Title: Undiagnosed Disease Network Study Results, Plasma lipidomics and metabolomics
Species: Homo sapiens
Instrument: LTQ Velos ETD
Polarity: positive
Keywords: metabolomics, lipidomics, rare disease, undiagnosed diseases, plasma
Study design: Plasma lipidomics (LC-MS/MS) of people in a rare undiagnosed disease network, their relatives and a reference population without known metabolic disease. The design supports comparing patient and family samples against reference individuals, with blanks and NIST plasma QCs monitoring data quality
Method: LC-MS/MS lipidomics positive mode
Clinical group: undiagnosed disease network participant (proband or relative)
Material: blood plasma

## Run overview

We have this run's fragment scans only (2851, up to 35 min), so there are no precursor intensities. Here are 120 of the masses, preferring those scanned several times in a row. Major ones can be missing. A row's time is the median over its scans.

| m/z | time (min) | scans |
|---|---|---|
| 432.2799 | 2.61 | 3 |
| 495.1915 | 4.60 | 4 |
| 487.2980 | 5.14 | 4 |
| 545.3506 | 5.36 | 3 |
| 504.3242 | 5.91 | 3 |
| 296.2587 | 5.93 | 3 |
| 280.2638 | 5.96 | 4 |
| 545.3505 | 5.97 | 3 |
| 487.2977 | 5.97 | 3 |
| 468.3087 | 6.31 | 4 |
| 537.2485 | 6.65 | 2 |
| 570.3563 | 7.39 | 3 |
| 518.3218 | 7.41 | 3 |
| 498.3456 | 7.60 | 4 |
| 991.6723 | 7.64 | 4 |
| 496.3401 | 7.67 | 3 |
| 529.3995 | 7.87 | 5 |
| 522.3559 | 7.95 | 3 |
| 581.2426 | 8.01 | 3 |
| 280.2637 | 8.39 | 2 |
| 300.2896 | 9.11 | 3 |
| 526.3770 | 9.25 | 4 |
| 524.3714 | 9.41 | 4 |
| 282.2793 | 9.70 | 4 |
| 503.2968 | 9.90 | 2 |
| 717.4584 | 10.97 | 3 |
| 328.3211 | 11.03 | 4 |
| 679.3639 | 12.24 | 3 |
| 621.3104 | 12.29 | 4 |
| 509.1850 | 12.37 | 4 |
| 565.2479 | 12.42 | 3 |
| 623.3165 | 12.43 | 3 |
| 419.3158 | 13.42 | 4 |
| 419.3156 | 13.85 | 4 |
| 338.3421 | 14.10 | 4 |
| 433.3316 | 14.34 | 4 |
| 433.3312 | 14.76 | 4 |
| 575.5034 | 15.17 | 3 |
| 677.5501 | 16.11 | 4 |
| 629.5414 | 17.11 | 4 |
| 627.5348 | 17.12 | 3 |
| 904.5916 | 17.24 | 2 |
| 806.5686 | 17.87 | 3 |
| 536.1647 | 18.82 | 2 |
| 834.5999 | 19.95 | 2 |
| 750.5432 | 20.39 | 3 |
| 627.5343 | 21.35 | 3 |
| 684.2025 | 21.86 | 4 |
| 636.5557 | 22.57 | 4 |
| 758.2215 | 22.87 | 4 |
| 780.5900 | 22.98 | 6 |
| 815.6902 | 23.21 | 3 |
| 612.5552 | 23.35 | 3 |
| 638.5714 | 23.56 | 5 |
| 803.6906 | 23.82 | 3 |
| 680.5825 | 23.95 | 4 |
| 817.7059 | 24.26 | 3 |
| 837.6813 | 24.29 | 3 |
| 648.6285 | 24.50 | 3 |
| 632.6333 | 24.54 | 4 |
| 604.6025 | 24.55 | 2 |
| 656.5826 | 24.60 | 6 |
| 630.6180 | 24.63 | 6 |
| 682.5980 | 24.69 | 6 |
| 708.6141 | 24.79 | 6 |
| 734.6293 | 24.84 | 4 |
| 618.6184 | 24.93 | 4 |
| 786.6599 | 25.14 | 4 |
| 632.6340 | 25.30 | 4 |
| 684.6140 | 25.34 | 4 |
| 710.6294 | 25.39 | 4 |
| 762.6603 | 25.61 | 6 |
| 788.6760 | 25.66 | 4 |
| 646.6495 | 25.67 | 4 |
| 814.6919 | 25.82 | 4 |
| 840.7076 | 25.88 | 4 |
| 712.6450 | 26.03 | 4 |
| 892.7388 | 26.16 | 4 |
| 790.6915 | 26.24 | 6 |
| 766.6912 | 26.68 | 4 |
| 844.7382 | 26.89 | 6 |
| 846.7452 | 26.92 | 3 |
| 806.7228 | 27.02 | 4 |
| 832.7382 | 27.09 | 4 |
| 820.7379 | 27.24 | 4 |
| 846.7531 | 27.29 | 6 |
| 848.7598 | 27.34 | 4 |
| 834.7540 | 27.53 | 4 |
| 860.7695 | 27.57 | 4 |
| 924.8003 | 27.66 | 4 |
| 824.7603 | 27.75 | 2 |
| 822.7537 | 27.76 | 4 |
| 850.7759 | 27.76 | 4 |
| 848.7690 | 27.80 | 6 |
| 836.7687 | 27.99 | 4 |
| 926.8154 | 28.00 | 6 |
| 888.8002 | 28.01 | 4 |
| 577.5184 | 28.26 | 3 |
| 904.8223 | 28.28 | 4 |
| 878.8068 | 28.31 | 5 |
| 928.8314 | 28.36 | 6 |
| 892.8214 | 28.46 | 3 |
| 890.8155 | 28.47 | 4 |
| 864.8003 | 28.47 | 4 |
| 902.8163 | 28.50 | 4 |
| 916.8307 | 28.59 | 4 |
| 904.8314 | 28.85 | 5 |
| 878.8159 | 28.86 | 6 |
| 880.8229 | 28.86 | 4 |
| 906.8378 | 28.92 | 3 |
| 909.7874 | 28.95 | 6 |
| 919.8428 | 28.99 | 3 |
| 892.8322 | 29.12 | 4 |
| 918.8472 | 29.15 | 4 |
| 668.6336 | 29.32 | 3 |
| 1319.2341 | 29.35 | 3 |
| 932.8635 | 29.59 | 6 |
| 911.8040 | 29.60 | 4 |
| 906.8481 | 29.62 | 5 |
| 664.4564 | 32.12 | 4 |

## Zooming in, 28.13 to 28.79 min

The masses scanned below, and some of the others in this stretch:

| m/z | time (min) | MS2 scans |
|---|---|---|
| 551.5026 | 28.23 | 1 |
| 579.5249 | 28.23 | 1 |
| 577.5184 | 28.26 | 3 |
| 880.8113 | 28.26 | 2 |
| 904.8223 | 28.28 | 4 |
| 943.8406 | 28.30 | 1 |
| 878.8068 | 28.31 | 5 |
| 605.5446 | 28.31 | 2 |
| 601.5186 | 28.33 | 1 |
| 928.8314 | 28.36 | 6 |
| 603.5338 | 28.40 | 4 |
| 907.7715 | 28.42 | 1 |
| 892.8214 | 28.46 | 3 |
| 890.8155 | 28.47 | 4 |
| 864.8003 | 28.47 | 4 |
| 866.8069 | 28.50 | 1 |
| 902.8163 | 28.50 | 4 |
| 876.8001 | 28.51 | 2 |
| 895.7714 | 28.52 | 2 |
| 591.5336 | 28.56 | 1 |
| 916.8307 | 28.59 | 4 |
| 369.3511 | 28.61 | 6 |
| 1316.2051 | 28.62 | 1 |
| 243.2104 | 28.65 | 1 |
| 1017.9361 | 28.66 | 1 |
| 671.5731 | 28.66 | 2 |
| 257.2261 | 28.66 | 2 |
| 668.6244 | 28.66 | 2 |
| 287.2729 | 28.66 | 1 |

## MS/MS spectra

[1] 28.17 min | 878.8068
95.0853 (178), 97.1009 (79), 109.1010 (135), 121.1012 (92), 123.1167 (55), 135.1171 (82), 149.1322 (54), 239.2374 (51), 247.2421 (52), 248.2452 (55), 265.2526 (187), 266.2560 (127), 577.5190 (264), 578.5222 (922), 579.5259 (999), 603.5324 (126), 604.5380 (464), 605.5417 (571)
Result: Tentative composition C55H106NO6+. What was isolated is the M+2 isotope of that ion.

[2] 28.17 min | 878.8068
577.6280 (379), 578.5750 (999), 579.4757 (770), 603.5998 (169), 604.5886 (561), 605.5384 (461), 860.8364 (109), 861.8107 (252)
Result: Tentative composition C55H106NO6+. What was isolated is the M+2 isotope of that ion.

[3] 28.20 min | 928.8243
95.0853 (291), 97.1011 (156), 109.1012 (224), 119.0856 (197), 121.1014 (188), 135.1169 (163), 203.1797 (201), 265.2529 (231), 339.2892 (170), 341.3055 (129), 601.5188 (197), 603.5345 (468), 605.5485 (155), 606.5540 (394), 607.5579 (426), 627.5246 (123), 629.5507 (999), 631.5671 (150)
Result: Tentative composition C59H108NO6+.

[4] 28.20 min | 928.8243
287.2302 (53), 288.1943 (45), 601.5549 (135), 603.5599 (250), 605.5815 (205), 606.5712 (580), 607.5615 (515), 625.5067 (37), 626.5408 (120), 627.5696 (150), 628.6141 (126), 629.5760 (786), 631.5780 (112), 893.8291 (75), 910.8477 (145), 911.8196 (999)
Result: Tentative composition C59H108NO6+. What was isolated is the M+2 isotope of that ion.

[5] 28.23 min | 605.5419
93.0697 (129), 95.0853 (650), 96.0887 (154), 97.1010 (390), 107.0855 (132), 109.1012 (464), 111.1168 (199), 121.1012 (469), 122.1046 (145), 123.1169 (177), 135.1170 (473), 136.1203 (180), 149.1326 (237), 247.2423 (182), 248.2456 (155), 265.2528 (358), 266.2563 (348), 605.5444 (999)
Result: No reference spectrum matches. No confident formula. Low-mass fragments fit 149.1326 C11H17+, 135.1170 C10H15+, 123.1169 C9H15+, 121.1012 C9H13+, 111.1168 C8H15+, 109.1012 C8H13+, 107.0855 C8H11+, 97.1010 C7H13+, 95.0853 C7H11+, 93.0697 C7H9+.

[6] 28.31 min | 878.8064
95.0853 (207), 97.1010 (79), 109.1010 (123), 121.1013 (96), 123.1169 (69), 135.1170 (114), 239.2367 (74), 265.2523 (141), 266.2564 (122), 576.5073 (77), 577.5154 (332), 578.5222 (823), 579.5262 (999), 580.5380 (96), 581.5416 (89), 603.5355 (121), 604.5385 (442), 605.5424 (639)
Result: Tentative composition C55H106NO6+. What was isolated is the M+2 isotope of that ion.

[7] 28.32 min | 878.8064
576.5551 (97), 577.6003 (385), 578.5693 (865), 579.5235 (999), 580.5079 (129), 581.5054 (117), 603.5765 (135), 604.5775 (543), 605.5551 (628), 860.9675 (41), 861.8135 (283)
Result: Tentative composition C55H106NO6+. What was isolated is the M+2 isotope of that ion.

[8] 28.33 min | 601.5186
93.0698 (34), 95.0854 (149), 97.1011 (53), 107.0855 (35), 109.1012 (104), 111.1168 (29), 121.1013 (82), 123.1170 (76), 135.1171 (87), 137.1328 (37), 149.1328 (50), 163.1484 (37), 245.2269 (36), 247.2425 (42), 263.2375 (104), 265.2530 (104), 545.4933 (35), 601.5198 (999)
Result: Tentative composition C39H69O4+.
Peaks: 93.0698 C7H9+; 95.0854 C7H11+; 97.1011 C7H13+; 107.0855 C8H11+; 109.1012 C8H13+; 111.1168 C8H15+; 121.1013 C9H13+; 123.1170 C9H15+; 135.1171 C10H15+; 137.1328 C10H17+; 149.1328 C11H17+; 163.1484 C12H19+; 245.2269 C18H29+; 247.2425 C18H31+; 263.2375 C18H31O+; 265.2530 C18H33O+; 545.4933 C36H65O3+ loss of C3H4O; 601.5198 C39H69O4+ (precursor)

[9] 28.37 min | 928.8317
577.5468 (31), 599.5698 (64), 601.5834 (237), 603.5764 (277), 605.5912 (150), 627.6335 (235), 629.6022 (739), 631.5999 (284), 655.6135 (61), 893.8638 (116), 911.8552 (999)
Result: Tentative composition C59H110NO6+. This scan alone may not settle the call.

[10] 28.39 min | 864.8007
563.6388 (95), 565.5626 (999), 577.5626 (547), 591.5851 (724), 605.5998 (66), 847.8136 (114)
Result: Tentative composition C54H106NO6+. This scan alone may not settle the call.

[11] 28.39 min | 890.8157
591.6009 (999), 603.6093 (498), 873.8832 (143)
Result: Tentative composition C56H108NO6+. Some main peaks are unassigned, so the spectrum may be mixed.

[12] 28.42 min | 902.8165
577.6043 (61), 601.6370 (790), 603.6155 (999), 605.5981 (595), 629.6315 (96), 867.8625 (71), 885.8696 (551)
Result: Tentative composition C57H108NO6+.

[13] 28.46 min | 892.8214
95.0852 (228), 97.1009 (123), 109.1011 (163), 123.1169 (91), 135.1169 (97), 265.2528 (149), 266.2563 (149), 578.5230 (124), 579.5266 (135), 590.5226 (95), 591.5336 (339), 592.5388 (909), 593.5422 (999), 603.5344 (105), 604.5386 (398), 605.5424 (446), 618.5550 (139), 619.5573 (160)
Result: Tentative composition C56H108NO6+. What was isolated is the M+2 isotope of that ion.

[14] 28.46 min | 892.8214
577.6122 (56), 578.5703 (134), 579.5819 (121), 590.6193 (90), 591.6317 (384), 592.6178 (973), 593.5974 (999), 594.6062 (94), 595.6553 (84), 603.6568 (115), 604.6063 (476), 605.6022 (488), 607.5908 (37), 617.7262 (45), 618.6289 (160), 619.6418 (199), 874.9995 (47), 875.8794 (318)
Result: Tentative composition C56H108NO6+. What was isolated is the M+2 isotope of that ion.

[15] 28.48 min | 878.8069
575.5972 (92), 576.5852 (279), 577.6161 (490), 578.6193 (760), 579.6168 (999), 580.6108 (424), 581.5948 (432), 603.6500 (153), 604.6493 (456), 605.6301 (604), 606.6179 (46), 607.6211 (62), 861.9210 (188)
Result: Tentative composition C55H106NO6+. What was isolated is the M+2 isotope of that ion.

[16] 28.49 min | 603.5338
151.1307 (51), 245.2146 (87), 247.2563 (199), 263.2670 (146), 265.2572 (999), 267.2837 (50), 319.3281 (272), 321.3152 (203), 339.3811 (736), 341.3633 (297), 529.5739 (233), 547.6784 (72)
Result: Composition C39H71O4+; not identified further. This scan alone may not settle the call.

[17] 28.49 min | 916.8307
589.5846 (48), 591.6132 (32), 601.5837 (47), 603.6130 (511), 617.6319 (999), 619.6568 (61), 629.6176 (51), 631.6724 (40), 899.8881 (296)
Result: Tentative composition C58H110NO6+.

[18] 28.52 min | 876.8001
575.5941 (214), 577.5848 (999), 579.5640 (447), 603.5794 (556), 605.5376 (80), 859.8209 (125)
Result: Tentative composition C55H106NO6+. This scan alone may not settle the call.

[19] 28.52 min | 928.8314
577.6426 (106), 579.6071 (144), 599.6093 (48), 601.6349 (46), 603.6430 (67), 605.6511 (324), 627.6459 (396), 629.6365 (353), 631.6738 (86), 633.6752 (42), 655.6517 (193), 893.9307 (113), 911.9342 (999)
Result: Tentative composition C59H110NO6+.

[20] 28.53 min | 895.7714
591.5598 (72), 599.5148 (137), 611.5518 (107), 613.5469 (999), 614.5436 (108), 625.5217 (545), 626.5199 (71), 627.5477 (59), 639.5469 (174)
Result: Composition C56H104NaO6+; not identified further. This scan alone may not settle the call.

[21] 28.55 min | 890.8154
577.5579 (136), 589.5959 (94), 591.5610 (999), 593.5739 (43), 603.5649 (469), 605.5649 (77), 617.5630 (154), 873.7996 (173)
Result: Tentative composition C56H108NO6+. Class: Glycerolipids. This scan alone may not settle the call.
Peaks: 577.5579 C38H73O3+

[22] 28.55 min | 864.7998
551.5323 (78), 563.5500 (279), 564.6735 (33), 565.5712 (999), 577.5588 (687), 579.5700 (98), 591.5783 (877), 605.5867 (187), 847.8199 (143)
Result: Tentative composition C54H106NO6+.

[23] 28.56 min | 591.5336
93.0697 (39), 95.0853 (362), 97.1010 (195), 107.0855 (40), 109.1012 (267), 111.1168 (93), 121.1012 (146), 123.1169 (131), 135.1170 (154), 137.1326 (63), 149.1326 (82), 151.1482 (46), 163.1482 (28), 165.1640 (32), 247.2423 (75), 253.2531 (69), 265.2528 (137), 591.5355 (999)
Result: Composition C38H71O4+; not identified further.
Peaks: 93.0697 C7H9+; 95.0853 C7H11+; 97.1010 C7H13+; 107.0855 C8H11+; 109.1012 C8H13+; 111.1168 C8H15+; 121.1012 C9H13+; 123.1169 C9H15+; 135.1170 C10H15+; 137.1326 C10H17+; 149.1326 C11H17+; 151.1482 C11H19+; 163.1482 C12H19+; 165.1640 C12H21+; 247.2423 C18H31+; 253.2531 C17H33O+; 265.2528 C18H33O+; 591.5355 C38H71O4+ (precursor)

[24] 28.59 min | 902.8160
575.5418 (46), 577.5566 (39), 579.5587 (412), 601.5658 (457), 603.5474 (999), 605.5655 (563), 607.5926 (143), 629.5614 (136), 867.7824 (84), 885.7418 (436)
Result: Composition C57H108NO6+; not identified further.

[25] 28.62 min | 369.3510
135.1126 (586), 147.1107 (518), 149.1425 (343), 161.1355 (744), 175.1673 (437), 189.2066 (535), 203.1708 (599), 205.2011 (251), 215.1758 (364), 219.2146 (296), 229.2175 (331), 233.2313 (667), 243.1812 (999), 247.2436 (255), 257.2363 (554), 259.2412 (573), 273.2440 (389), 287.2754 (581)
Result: Tentative composition C27H45+. This scan alone may not settle the call. Some main peaks are unassigned, so the spectrum may be mixed.

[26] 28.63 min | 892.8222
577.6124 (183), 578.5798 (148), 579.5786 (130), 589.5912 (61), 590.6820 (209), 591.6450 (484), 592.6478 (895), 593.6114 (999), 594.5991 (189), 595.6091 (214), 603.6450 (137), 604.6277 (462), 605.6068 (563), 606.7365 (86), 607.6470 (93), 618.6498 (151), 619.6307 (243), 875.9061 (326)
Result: Tentative composition C56H108NO6+. What was isolated is the M+2 isotope of that ion.

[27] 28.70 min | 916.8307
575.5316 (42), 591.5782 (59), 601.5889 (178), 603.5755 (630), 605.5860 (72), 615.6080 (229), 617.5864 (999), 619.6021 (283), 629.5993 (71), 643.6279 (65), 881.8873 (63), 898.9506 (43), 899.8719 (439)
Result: Likely formula C58H106O6 ([M+NH4]+, ion C58H110NO6+).
Peaks: 605.5860 C40H77O3+; 615.6080 C42H79O2+; 617.5864 C41H77O3+; 619.6021 C41H79O3+

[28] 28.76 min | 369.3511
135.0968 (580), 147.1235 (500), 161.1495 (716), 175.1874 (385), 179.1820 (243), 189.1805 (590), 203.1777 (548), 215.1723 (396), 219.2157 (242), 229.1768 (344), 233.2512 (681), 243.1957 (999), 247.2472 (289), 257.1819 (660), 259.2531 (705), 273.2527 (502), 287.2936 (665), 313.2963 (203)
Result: Tentative composition C27H45+. This scan alone may not settle the call. Some main peaks are unassigned, so the spectrum may be mixed.

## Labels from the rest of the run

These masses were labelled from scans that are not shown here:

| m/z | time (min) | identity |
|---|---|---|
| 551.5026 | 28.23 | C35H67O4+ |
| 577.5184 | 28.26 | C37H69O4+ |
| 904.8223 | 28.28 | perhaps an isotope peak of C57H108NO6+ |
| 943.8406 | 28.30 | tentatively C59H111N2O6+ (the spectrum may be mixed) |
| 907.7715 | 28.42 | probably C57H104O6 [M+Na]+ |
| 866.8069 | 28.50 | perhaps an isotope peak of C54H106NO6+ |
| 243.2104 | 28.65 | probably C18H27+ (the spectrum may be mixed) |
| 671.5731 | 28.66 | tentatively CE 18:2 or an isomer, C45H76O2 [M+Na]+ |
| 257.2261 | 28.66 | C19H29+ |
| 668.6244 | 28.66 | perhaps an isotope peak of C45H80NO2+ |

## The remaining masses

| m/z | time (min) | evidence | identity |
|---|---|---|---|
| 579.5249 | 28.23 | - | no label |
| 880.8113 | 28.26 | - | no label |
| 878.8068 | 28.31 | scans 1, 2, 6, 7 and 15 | perhaps an isotope peak of C55H106NO6+ |
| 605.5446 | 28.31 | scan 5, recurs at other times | no label (perhaps background, or a peak's tail) |
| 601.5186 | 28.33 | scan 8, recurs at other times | tentatively C39H69O4+ (perhaps background, or a peak's tail) |
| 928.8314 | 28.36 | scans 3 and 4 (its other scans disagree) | perhaps an isotope peak of C59H108NO6+ |
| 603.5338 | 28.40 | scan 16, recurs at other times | probably C39H71O4+ (perhaps background, or a peak's tail) |
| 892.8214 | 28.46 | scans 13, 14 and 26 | perhaps an isotope peak of C56H108NO6+ |
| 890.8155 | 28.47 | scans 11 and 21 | tentatively C56H108NO6+ (the spectrum may be mixed) |
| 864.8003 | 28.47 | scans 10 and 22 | tentatively C54H106NO6+ |
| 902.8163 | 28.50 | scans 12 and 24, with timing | probably [M+NH4]+ of the molecule that gives 907.7715 (C57H104O6) |
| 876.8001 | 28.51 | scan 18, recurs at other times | tentatively C55H106NO6+ (perhaps background, or a peak's tail) |
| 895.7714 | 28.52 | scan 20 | probably C56H104NaO6+ |
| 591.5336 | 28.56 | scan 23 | C38H71O4+ |
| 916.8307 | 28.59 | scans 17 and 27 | probably C58H106O6 [M+NH4]+ |
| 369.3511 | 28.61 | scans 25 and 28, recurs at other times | tentatively C27H45+ (the spectrum may be mixed) (perhaps background, or a peak's tail) |
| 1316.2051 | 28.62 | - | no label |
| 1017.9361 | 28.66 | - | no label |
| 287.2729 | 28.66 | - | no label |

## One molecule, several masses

- At 28.42 min, 2 masses probably come from one molecule, C57H104O6: 907.7715 [M+Na]+ and 902.8163 [M+NH4]+.